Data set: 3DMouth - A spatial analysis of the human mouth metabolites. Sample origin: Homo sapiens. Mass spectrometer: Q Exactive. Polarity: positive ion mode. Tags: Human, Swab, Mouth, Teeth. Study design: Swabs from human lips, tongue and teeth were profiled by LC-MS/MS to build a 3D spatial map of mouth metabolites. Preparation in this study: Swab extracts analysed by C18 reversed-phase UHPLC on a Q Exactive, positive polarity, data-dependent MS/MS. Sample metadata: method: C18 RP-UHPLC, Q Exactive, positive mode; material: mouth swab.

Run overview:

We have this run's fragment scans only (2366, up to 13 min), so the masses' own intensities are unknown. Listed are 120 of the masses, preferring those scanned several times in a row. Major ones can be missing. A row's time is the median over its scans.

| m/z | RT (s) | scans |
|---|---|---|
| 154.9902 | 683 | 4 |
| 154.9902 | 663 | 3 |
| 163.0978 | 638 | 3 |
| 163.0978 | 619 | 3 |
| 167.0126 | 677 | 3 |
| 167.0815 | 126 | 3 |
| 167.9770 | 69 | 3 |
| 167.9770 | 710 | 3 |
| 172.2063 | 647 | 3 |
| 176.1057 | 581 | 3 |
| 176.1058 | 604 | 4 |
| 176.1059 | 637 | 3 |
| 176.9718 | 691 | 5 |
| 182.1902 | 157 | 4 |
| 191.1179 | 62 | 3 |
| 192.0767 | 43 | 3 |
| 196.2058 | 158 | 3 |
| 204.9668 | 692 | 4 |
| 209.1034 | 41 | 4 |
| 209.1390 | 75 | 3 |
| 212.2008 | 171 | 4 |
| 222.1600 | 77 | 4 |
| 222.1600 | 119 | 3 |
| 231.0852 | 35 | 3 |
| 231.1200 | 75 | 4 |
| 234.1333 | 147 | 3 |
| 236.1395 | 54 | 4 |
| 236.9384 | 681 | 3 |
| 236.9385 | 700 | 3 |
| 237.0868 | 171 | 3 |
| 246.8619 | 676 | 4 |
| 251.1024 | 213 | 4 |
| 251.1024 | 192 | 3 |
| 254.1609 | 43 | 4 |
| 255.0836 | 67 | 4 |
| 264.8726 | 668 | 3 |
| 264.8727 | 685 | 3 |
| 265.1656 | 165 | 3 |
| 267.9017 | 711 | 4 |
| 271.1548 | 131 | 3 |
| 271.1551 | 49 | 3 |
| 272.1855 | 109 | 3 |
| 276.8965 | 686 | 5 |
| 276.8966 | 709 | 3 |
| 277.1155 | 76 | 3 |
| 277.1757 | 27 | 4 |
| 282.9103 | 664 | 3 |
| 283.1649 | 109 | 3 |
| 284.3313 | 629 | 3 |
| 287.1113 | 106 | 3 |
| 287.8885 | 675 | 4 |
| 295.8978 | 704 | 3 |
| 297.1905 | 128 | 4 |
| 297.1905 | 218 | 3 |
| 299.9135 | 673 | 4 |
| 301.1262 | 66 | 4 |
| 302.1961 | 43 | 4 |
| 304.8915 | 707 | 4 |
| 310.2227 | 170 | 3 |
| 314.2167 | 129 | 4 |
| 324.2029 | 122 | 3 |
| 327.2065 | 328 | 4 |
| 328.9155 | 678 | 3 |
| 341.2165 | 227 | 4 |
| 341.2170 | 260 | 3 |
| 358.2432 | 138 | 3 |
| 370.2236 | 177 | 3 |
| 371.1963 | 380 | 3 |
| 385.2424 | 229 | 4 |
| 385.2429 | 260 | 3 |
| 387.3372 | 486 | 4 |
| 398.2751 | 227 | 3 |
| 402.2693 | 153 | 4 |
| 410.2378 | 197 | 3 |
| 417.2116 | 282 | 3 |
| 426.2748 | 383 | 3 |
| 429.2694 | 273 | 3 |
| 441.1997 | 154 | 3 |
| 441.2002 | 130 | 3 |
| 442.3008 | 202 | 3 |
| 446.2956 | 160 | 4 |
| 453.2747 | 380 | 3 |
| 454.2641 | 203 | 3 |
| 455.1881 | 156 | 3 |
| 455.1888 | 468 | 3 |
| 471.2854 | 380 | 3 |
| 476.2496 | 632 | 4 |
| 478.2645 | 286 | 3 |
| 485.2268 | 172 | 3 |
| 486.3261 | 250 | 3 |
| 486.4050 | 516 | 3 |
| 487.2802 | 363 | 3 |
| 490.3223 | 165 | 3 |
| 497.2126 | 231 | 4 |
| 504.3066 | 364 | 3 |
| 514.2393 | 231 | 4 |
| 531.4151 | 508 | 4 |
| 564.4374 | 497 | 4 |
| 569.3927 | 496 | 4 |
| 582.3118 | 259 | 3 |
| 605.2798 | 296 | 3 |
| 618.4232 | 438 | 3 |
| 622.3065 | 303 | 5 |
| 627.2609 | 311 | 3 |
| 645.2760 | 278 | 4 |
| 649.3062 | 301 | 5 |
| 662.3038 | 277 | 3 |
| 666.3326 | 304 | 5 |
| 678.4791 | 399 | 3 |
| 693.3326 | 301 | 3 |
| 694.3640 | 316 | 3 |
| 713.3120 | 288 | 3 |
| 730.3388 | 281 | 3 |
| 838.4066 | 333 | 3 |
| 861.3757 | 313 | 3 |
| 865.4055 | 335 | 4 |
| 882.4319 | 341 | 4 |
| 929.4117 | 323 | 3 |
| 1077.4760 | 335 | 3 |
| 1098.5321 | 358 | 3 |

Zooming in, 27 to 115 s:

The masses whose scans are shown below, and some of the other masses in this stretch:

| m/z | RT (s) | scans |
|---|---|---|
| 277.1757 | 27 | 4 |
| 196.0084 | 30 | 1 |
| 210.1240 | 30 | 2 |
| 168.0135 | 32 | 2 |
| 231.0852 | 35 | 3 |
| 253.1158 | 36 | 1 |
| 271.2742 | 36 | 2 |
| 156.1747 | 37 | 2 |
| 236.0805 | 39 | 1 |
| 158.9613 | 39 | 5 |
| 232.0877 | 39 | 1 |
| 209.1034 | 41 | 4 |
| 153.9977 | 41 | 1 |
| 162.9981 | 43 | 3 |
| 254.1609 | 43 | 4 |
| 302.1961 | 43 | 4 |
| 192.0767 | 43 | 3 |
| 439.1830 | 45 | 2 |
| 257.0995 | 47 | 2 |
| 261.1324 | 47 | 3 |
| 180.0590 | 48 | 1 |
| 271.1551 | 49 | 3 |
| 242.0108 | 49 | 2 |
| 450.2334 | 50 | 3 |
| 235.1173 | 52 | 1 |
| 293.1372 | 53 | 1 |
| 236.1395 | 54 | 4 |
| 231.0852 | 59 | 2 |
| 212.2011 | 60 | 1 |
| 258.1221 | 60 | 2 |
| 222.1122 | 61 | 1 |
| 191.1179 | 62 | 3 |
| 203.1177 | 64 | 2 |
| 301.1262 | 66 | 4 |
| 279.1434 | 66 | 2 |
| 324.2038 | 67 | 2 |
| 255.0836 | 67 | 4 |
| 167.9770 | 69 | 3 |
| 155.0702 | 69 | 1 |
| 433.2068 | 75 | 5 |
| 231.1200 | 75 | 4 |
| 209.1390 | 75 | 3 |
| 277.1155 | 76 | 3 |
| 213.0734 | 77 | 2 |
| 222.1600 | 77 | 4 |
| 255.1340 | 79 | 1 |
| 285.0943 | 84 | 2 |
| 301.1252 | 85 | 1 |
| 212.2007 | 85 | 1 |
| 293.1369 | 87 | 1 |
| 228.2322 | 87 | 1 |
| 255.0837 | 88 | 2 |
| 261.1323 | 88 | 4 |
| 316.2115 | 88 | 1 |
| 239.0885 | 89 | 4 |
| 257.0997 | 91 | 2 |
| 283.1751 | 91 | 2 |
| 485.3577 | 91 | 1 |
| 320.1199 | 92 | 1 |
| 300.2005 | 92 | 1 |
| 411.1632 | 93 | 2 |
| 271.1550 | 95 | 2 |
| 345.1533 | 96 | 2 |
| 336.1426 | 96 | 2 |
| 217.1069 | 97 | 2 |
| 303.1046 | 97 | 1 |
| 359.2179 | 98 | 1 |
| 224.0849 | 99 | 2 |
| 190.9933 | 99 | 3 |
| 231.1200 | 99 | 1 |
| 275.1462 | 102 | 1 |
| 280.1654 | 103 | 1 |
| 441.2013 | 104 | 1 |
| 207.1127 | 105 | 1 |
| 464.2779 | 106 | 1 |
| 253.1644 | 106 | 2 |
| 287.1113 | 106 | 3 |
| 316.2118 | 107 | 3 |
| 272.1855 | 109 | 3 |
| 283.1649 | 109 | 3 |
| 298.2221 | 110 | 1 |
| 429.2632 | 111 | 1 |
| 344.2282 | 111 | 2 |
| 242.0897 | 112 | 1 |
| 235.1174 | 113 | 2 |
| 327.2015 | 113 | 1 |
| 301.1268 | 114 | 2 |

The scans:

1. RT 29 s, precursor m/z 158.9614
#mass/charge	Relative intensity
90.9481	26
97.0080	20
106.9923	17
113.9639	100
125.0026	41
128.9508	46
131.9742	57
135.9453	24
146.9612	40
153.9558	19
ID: Likely salt cluster ion. (p = 0.80)

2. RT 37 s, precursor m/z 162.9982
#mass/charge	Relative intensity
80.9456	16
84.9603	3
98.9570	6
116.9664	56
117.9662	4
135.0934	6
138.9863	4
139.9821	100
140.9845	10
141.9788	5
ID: Likely inorganic or metal-containing ion. (p = 0.80)

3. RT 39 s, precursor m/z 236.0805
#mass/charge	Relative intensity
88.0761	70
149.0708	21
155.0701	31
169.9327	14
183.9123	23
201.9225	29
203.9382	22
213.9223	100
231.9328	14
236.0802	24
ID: Low-mass fragments fit 88.0761 C4H10NO+. No formula scored well. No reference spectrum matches.

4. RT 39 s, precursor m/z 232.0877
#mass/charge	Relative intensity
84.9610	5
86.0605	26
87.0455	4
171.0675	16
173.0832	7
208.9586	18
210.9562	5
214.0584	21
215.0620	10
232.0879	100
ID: Low-mass fragments fit 87.0455 C4H7O2+, 86.0605 C4H8NO+. No formula scored well. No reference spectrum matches.

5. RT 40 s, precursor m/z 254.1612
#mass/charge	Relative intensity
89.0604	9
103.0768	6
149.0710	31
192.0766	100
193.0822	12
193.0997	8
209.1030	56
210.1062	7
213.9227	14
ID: Mass differences fit C2H7N to 209.1030. Low-mass fragments fit 89.0604 C4H9O2+. No formula scored well. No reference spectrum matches.

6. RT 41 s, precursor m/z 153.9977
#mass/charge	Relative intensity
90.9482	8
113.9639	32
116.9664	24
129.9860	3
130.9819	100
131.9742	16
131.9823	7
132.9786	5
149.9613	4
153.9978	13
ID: Likely inorganic or metal-containing ion. (p = 0.80)

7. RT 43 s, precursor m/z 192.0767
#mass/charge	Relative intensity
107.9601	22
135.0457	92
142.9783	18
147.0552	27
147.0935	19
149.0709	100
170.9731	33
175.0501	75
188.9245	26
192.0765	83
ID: Mass differences fit NH3 to 175.0501, HNCO to 149.0709, CH3NO to 147.0552. Fragment formulas: 175.0501 C9H7N2O2+, 149.0709 C8H9N2O+, 147.0552 C8H7N2O+, 135.0457 C8H7O2+. Likely formula C9H9N3O2 ([M+H]+, ion C9H10N3O2+). (p = 0.90)

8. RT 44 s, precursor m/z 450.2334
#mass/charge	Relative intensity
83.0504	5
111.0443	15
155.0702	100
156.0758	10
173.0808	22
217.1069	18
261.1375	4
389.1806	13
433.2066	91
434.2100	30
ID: Mass differences fit NH3 to 433.2066. Assigned product ions: 433.2066 C20H33O10+, 389.1806 C18H29O9+, 217.1069 C10H17O5+, 111.0443 C6H7O2+. Likely 1,4,7,14,17,20-hexaoxacyclohexacosane-8,13,21,26-tetrone, O=C1CCCCC(=O)OCCOCCOC(=O)CCCCC(=O)OCCOCCO1 (C20H32O10, [M+NH4]+). (p = 0.74). Likely class: Carboxylic acids and derivatives.
Structure candidates for C20H32O10 [M+NH4]+, most likely first:
- 0.74 1,4,7,14,17,20-hexaoxacyclohexacosane-8,13,21,26-tetrone, O=C1CCCCC(=O)OCCOCCOC(=O)CCCCC(=O)OCCOCCO1
- 0.26 none of these

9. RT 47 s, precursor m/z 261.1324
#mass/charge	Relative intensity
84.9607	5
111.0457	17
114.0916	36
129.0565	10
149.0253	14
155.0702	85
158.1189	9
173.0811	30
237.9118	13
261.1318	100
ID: Probably not a sample metabolite as such: magnesium adduct ion, MgC12H19N3O2+. (p = 0.65)

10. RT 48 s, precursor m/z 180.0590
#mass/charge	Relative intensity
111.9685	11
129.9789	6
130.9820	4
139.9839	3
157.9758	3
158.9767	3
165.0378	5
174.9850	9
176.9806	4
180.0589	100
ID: No formula scored well. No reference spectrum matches.

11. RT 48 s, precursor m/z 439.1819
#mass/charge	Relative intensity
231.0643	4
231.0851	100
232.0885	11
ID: Best ion formula, uncertain: C18H24N8NaO4+. Another ion of the same compound would help confirm this. (p = 0.50)

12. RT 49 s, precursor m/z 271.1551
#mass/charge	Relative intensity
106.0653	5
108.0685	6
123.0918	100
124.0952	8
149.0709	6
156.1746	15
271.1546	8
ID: Fragments: 149.0709 C8H9N2O+, 123.0918 C7H11N2+, 106.0653 C7H8N+. Best ion formula, uncertain: C15H19N4O+. (p = 0.70).
Structure candidates for C15H18N4O [M+H]+, most likely first:
- 0.45 1,3-bis(5-amino-2-methylphenyl)urea, Cc1ccc(N)cc1NC(=O)Nc1cc(N)ccc1C
- 0.05 1,3-bis(3-amino-4-methylphenyl)urea, Cc1ccc(NC(=O)Nc2ccc(C)c(N)c2)cc1N
- 0.03 1,3-bis(3-amino-2-methylphenyl)urea, Cc1c(N)cccc1NC(=O)Nc1cccc(N)c1C
- 0.47 none of these

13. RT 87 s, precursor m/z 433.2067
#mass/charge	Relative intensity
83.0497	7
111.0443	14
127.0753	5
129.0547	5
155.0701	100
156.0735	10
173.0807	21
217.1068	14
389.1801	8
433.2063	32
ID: Fragments: 389.1801 C18H29O9+, 217.1068 C10H17O5+, 129.0547 C6H9O3+, 127.0753 C7H11O2+, 111.0443 C6H7O2+, 83.0497 C5H7O+. Tentatively 1,4,7,14,17,20-hexaoxacyclohexacosane-8,13,21,26-tetrone, O=C1CCCCC(=O)OCCOCCOC(=O)CCCCC(=O)OCCOCCO1 (C20H32O10, [M+H]+). (p = 0.67). Likely class: Carboxylic acids and derivatives.
Structure candidates for C20H32O10 [M+H]+, most likely first:
- 0.67 1,4,7,14,17,20-hexaoxacyclohexacosane-8,13,21,26-tetrone, O=C1CCCCC(=O)OCCOCCOC(=O)CCCCC(=O)OCCOCCO1
- 0.33 none of these

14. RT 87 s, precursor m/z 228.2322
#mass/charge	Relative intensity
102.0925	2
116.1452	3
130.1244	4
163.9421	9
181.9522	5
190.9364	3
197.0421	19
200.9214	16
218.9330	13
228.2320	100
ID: Best ion formula, uncertain: C14H30NO+. A better scan would help confirm this.

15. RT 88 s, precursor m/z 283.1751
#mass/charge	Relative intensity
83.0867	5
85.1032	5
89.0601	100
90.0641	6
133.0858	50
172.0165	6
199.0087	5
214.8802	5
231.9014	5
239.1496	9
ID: Assigned product ions: 239.1496 C10H23O6+, 89.0601 C4H9O2+, 85.1032 C6H13+, 83.0867 C6H11+. Likely Hexaethylene glycol, OCCOCCOCCOCCOCCOCCO (C12H26O7, [M+H]+). (p = 0.80). Likely class: Organooxygen compounds.
Structure candidates for C12H26O7 [M+H]+, most likely first:
- 0.80 Hexaethylene glycol, OCCOCCOCCOCCOCCOCCO
- 0.20 none of these

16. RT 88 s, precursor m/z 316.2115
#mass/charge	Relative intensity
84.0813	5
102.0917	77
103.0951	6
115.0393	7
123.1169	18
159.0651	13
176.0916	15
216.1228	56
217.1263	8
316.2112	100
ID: Assigned ions: 216.1228 C10H18NO4+, 176.0916 C7H14NO4+, 123.1169 C9H15+, 102.0917 C5H12NO+. Tentatively COC(=O)CCC(=O)OCCN1C(C)(C)CC(O)CC1(C)C (C16H29NO5, [M+H]+). (p = 0.62). Likely class: Fatty Acyls.
Structure candidates for C16H29NO5 [M+H]+, most likely first:
- 0.62 COC(=O)CCC(=O)OCCN1C(C)(C)CC(O)CC1(C)C
- 0.07 C=C(CC(=O)OC)OOCCN1C(C)(C)CC(O)CC1(C)C
- 0.05 COC(=O)CCC(=O)OCCN1C(C)(C)CCC(O)C1(C)C
- 0.26 none of these

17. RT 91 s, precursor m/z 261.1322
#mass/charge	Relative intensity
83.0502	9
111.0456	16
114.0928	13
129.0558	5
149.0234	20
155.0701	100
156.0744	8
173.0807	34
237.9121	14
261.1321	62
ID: Probably not a sample metabolite as such: magnesium adduct ion, MgC12H19N3O2+. (p = 0.65)

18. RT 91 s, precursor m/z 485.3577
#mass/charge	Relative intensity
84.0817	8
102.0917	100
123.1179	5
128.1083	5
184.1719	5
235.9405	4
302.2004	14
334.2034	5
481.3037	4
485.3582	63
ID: Peaks explained: 302.2004 C15H28NO5+, 184.1719 C11H22NO+, 128.1083 C7H14NO+, 123.1179 C9H15+, 102.0917 C5H12NO+, 84.0817 C5H10N+. Likely CC1(C)CC(OC(=O)CCC(=O)OC2CC(C)(C)N(CCO)C(C)(C)C2)CC(C)(C)N1CCO (C26H48N2O6, [M+H]+). (p = 0.72). Likely class: Piperidines.
Structure candidates for C26H48N2O6 [M+H]+, most likely first:
- 0.72 CC1(C)CC(OC(=O)CCC(=O)OC2CC(C)(C)N(CCO)C(C)(C)C2)CC(C)(C)N1CCO
- 0.04 CCON1C(C)(C)CC(OC(=O)CCC(=O)OC2CC(C)(C)N(OCC)C(C)(C)C2)CC1(C)C
- 0.24 none of these

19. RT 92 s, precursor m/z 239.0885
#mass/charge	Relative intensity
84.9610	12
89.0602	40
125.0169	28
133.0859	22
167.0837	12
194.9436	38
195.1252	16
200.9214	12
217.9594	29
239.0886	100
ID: Best ion formula, uncertain: C10H16NaO5+. Another ion of the same compound would help confirm this.

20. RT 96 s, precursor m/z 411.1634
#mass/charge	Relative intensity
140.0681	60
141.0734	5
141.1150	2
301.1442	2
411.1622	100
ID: The ion is C18H28NaO9+. Another ion of the same compound would help confirm this.

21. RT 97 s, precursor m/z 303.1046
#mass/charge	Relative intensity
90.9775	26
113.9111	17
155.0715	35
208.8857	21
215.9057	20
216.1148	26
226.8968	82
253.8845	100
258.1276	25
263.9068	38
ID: Best ion formula, uncertain: C11H20NaO8+. A better scan would help confirm this.

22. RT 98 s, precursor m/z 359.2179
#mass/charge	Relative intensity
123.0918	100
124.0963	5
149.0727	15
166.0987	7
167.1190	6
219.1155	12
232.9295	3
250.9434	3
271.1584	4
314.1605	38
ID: Mass differences fit C2H7N to 314.1605. Fragment formulas: 314.1605 C16H20N5O2+, 166.0987 C8H12N3O+, 149.0727 C8H9N2O+, 123.0918 C7H11N2+. Best ion formula, uncertain: C18H27N6O2+. (p = 0.65)

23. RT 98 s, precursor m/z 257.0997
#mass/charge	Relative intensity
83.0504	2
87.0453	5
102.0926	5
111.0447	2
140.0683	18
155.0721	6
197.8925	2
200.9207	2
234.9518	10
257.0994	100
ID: Best ion formula, uncertain: C10H18NaO6+. Another ion of the same compound would help confirm this.

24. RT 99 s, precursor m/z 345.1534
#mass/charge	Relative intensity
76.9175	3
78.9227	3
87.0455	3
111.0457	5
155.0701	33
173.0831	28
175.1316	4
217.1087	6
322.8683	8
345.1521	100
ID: The ion is C14H26NaO8+. (p = 0.96) Likely class: Fatty Acyls. Another ion of the same compound would help confirm this.

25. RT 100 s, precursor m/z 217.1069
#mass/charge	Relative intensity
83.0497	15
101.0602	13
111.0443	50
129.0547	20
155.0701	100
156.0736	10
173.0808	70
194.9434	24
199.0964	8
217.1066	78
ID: Fragments: 199.0964 C10H15O4+, 129.0547 C6H9O3+, 111.0443 C6H7O2+, 101.0602 C5H9O2+, 83.0497 C5H7O+. The ion is C10H17O5+. (p = 0.99)

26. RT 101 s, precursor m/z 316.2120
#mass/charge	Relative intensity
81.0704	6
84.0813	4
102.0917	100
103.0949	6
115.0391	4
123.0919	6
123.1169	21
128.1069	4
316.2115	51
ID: Peaks explained: 123.1169 C9H15+, 102.0917 C5H12NO+, 81.0704 C6H9+. Likely formula C16H29NO5 ([M+H]+, ion C16H30NO5+). (p = 0.92). Likely class: Fatty Acyls.
Structure candidates for C16H29NO5 [M+H]+, most likely first:
- 0.11 COC(=O)CCC(=O)OCCN1C(C)(C)CC(O)CC1(C)C
- 0.03 CC1(C)CC(OC(=O)CCCC(=O)O)CC(C)(C)N1CCO (in silico)
- 0.03 COC(=O)CCC(=O)OC1CC(C)(C)N(CCO)C(C)(C)C1 (in silico)
- 0.83 none of these

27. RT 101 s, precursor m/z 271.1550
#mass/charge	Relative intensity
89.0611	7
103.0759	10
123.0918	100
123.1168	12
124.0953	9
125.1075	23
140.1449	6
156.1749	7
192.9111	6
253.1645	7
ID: Assigned product ions: 125.1075 C7H13N2+, 123.1168 C9H15+, 123.0918 C7H11N2+. Likely formula C15H18N4O ([M+H]+, ion C15H19N4O+). (p = 0.84). Likely class: Benzene and substituted derivatives.
Structure candidates for C15H18N4O [M+H]+, most likely first:
- 0.32 1,3-bis(5-amino-2-methylphenyl)urea, Cc1ccc(N)cc1NC(=O)Nc1cc(N)ccc1C
- 0.12 1,3-bis(3-amino-4-methylphenyl)urea, Cc1ccc(NC(=O)Nc2ccc(C)c(N)c2)cc1N
- 0.56 none of these

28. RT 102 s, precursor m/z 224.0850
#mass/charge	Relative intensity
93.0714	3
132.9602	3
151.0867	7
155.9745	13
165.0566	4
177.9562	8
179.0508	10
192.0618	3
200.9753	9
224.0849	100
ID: Low-mass fragments fit 93.0714 C7H9+. No formula scored well. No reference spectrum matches.

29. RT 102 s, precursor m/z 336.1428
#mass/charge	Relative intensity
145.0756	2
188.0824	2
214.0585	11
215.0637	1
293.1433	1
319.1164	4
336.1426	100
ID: Mass differences fit NH3 to 319.1164. Assigned ions: 319.1164 C16H16N4NaO2+, 214.0585 C9H9N3NaO2+, 188.0824 C10H10N3O+. Likely formula C16H19N5O2 ([M+Na]+, ion C16H19N5NaO2+). (p = 0.82)

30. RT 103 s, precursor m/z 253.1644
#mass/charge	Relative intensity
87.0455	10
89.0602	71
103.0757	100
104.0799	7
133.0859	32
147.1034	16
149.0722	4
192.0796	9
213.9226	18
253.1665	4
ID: Assigned product ions: 147.1034 C7H15O3+, 103.0757 C5H11O2+, 89.0602 C4H9O2+. Likely formula C11H24O6 ([M+H]+, ion C11H25O6+). (p = 0.98). Likely class: Organooxygen compounds.
Structure candidates for C11H24O6 [M+H]+, most likely first:
- 0.19 2,5,8,11,14-Pentaoxahexadecan-16-ol, COCCOCCOCCOCCOCCO
- 0.81 none of these

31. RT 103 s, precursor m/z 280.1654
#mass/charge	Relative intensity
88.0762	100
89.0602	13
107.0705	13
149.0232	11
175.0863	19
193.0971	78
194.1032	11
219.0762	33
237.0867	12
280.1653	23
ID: Fragment formulas: 193.0971 C10H13N2O2+, 175.0863 C10H11N2O+, 88.0762 C4H10NO+. Best ion formula, uncertain: C14H22N3O3+. (p = 0.52)

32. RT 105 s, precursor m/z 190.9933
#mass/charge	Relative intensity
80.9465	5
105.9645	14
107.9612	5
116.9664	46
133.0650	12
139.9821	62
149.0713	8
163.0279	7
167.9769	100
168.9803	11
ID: Likely inorganic or metal-containing ion. (p = 0.80)

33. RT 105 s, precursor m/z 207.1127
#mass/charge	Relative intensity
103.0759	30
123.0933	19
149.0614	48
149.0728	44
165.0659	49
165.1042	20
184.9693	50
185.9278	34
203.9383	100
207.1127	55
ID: Mass differences fit C3H6 to 165.0659. Fragments: 165.1042 C9H13N2O+, 165.0659 C8H9N2O2+, 149.0728 C8H9N2O+, 149.0614 C9H9O2+, 123.0933 C7H11N2+, 103.0759 C5H11O2+. Likely formula C11H14N2O2 ([M+H]+, ion C11H15N2O2+). (p = 0.94)

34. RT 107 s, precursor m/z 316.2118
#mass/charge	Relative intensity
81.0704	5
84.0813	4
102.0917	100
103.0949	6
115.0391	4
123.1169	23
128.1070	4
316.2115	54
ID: Fragments: 123.1169 C9H15+, 102.0917 C5H12NO+, 81.0704 C6H9+. Likely formula C16H29NO5 ([M+H]+, ion C16H30NO5+). (p = 0.92). Likely class: Fatty Acyls.
Structure candidates for C16H29NO5 [M+H]+, most likely first:
- 0.11 COC(=O)CCC(=O)OCCN1C(C)(C)CC(O)CC1(C)C
- 0.03 CC1(C)CC(OC(=O)CCCC(=O)O)CC(C)(C)N1CCO (in silico)
- 0.03 COC(=O)CCC(=O)OC1CC(C)(C)N(CCO)C(C)(C)C1 (in silico)
- 0.83 none of these

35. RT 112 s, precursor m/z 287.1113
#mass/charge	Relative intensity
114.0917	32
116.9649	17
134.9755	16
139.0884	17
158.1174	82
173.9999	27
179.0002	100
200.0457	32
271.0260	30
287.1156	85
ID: Best ion formula, uncertain: C12H16N4NaO3+. Another ion of the same compound would help confirm this.

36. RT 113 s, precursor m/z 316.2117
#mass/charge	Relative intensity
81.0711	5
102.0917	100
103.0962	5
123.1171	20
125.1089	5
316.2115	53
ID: Peaks explained: 123.1171 C9H15+, 102.0917 C5H12NO+, 81.0711 C6H9+. Likely formula C16H29NO5 ([M+H]+, ion C16H30NO5+). (p = 0.91). Likely class: Fatty Acyls.
Structure candidates for C16H29NO5 [M+H]+, most likely first:
- 0.11 COC(=O)CCC(=O)OCCN1C(C)(C)CC(O)CC1(C)C
- 0.03 CC1(C)CC(OC(=O)CCCC(=O)O)CC(C)(C)N1CCO (in silico)
- 0.03 COC(=O)CCC(=O)OC1CC(C)(C)N(CCO)C(C)(C)C1 (in silico)
- 0.83 none of these

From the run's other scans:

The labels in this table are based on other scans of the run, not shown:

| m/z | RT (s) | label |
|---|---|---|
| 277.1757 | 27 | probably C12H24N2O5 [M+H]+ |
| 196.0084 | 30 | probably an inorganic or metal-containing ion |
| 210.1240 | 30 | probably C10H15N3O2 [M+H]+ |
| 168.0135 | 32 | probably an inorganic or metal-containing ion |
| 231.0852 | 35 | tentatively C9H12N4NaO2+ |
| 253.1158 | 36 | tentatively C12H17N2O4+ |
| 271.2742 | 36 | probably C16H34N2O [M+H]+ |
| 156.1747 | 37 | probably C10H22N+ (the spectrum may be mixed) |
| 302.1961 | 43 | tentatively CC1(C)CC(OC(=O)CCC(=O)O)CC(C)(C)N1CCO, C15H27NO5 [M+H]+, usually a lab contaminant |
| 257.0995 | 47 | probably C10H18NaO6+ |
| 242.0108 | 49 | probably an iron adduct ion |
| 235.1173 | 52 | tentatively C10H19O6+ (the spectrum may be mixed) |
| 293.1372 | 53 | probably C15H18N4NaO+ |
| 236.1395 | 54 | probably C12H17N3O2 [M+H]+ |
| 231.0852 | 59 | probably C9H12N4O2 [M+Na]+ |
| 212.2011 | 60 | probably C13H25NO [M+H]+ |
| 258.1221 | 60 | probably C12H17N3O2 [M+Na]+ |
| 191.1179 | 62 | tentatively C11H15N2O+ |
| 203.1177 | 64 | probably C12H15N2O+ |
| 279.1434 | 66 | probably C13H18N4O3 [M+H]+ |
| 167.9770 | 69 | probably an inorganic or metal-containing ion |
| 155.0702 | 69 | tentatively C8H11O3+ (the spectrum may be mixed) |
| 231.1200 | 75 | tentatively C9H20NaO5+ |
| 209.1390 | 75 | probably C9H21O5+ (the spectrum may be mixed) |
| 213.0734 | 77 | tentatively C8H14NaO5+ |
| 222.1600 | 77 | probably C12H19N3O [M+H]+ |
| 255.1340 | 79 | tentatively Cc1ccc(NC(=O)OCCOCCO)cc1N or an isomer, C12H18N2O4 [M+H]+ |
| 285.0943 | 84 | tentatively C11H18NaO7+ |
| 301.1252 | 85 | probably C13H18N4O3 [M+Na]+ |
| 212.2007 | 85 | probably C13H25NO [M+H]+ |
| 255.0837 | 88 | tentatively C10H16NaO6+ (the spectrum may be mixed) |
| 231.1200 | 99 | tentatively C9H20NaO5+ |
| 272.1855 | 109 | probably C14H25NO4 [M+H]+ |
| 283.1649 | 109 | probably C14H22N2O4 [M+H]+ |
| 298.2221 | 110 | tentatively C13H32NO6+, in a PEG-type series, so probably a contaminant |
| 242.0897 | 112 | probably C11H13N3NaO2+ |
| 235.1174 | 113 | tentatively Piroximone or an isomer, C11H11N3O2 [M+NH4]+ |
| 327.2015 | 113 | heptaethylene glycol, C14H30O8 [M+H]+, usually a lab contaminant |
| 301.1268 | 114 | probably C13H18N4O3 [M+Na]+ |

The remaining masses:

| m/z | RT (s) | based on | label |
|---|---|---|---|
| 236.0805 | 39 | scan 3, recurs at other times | unknown (perhaps background, or a peak's tail) |
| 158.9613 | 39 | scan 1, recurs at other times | probably a salt cluster ion (perhaps background, or a peak's tail) |
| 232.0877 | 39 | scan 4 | unknown |
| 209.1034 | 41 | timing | probably [M+NH4]+ of the molecule that gives 192.0767 (C9H9N3O2) |
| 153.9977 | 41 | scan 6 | probably an inorganic or metal-containing ion |
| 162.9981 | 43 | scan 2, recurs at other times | probably an inorganic or metal-containing ion (perhaps background, or a peak's tail) |
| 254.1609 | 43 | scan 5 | unknown |
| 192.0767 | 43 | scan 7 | probably C9H9N3O2 [M+H]+ |
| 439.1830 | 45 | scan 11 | tentatively C18H24N8NaO4+ |
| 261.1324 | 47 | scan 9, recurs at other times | probably a magnesium adduct ion (perhaps background, or a peak's tail) |
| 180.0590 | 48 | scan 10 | unknown |
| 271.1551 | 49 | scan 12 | tentatively C15H19N4O+ |
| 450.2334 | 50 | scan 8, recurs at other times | likely 1,4,7,14,17,20-hexaoxacyclohexacosane-8,13,21,26-tetrone, C20H32O10 [M+NH4]+, usually a lab contaminant (perhaps background, or a peak's tail) |
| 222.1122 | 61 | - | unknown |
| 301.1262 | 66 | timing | probably [M+Na]+ of the molecule that gives 279.1434 (C13H18N4O3) |
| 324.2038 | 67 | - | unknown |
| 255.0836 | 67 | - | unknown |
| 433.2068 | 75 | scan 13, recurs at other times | tentatively 1,4,7,14,17,20-hexaoxacyclohexacosane-8,13,21,26-tetrone, C20H32O10 [M+H]+, usually a lab contaminant (perhaps background, or a peak's tail) |
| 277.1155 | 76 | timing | probably [M+Na]+ of the molecule that gives 255.1340 (tentatively Cc1ccc(NC(=O)OCCOCCO)cc1N or an isomer) |
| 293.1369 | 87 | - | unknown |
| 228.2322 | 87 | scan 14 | tentatively C14H30NO+ |
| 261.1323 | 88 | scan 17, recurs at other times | probably a magnesium adduct ion (perhaps background, or a peak's tail) |
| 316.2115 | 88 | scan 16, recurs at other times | tentatively COC(=O)CCC(=O)OCCN1C(C)(C)CC(O)CC1(C)C, C16H29NO5 [M+H]+, usually a lab contaminant (perhaps background, or a peak's tail) |
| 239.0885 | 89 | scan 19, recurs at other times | tentatively C10H16NaO5+ (perhaps background, or a peak's tail) |
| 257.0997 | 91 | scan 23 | tentatively C10H18NaO6+ |
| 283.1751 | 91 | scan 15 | likely Hexaethylene glycol, C12H26O7 [M+H]+, usually a lab contaminant |
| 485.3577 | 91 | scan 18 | likely CC1(C)CC(OC(=O)CCC(=O)OC2CC(C)(C)N(CCO)C(C)(C)C2)CC(C)(C)N1CCO, C26H48N2O6 [M+H]+, usually a lab contaminant |
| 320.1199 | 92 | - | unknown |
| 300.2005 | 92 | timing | probably [M+NH4]+ of the molecule that gives 283.1751 (likely Hexaethylene glycol), usually a lab contaminant |
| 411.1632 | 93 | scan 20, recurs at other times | probably C18H28NaO9+ (perhaps background, or a peak's tail) |
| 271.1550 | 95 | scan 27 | probably C15H18N4O [M+H]+ |
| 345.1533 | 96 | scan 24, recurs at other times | probably C14H26NaO8+ (perhaps background, or a peak's tail) |
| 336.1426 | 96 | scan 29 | probably C16H19N5O2 [M+Na]+ |
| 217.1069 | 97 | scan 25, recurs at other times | C10H17O5+ (perhaps background, or a peak's tail) |
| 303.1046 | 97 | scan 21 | tentatively C11H20NaO8+ |
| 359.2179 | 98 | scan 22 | tentatively C18H27N6O2+ |
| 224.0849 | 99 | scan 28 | unknown |
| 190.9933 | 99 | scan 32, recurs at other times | probably an inorganic or metal-containing ion (perhaps background, or a peak's tail) |
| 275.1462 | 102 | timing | probably [M+Na]+ of the molecule that gives 253.1644 (C11H24O6), in a PEG-type series, so probably a contaminant |
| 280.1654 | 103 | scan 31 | tentatively C14H22N3O3+ |
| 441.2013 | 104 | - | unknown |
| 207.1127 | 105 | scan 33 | probably C11H14N2O2 [M+H]+ |
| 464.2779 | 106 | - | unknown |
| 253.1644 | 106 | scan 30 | probably C11H24O6 [M+H]+, in a PEG-type series, so probably a contaminant |
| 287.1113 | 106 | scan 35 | tentatively C12H16N4NaO3+ |
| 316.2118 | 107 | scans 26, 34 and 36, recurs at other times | probably C16H29NO5 [M+H]+ (perhaps background, or a peak's tail) |
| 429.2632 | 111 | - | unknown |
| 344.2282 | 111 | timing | probably [M+NH4]+ of the molecule that gives 327.2015 (heptaethylene glycol), usually a lab contaminant |

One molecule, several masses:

- At 43 s, 2 masses probably come from one molecule, C9H9N3O2: 192.0767 [M+H]+ and 209.1034 [M+NH4]+.
- At 66 s, 2 masses probably come from one molecule, C13H18N4O3: 279.1434 [M+H]+ and 301.1262 [M+Na]+.
- At 79 s, 2 masses probably come from one molecule, tentatively Cc1ccc(NC(=O)OCCOCCO)cc1N or an isomer (C12H18N2O4): 255.1340 [M+H]+ and 277.1155 [M+Na]+.
- At 91 s, 2 masses probably come from one molecule, likely Hexaethylene glycol (C12H26O7), usually a lab contaminant: 283.1751 [M+H]+ and 300.2005 [M+NH4]+.
- At 106 s, 2 masses probably come from one molecule, C11H24O6, in a PEG-type series, so probably a contaminant: 253.1644 [M+H]+ and 275.1462 [M+Na]+.
- At 113 s, 2 masses probably come from one molecule, heptaethylene glycol (C14H30O8), usually a lab contaminant: 327.2015 [M+H]+ and 344.2282 [M+NH4]+.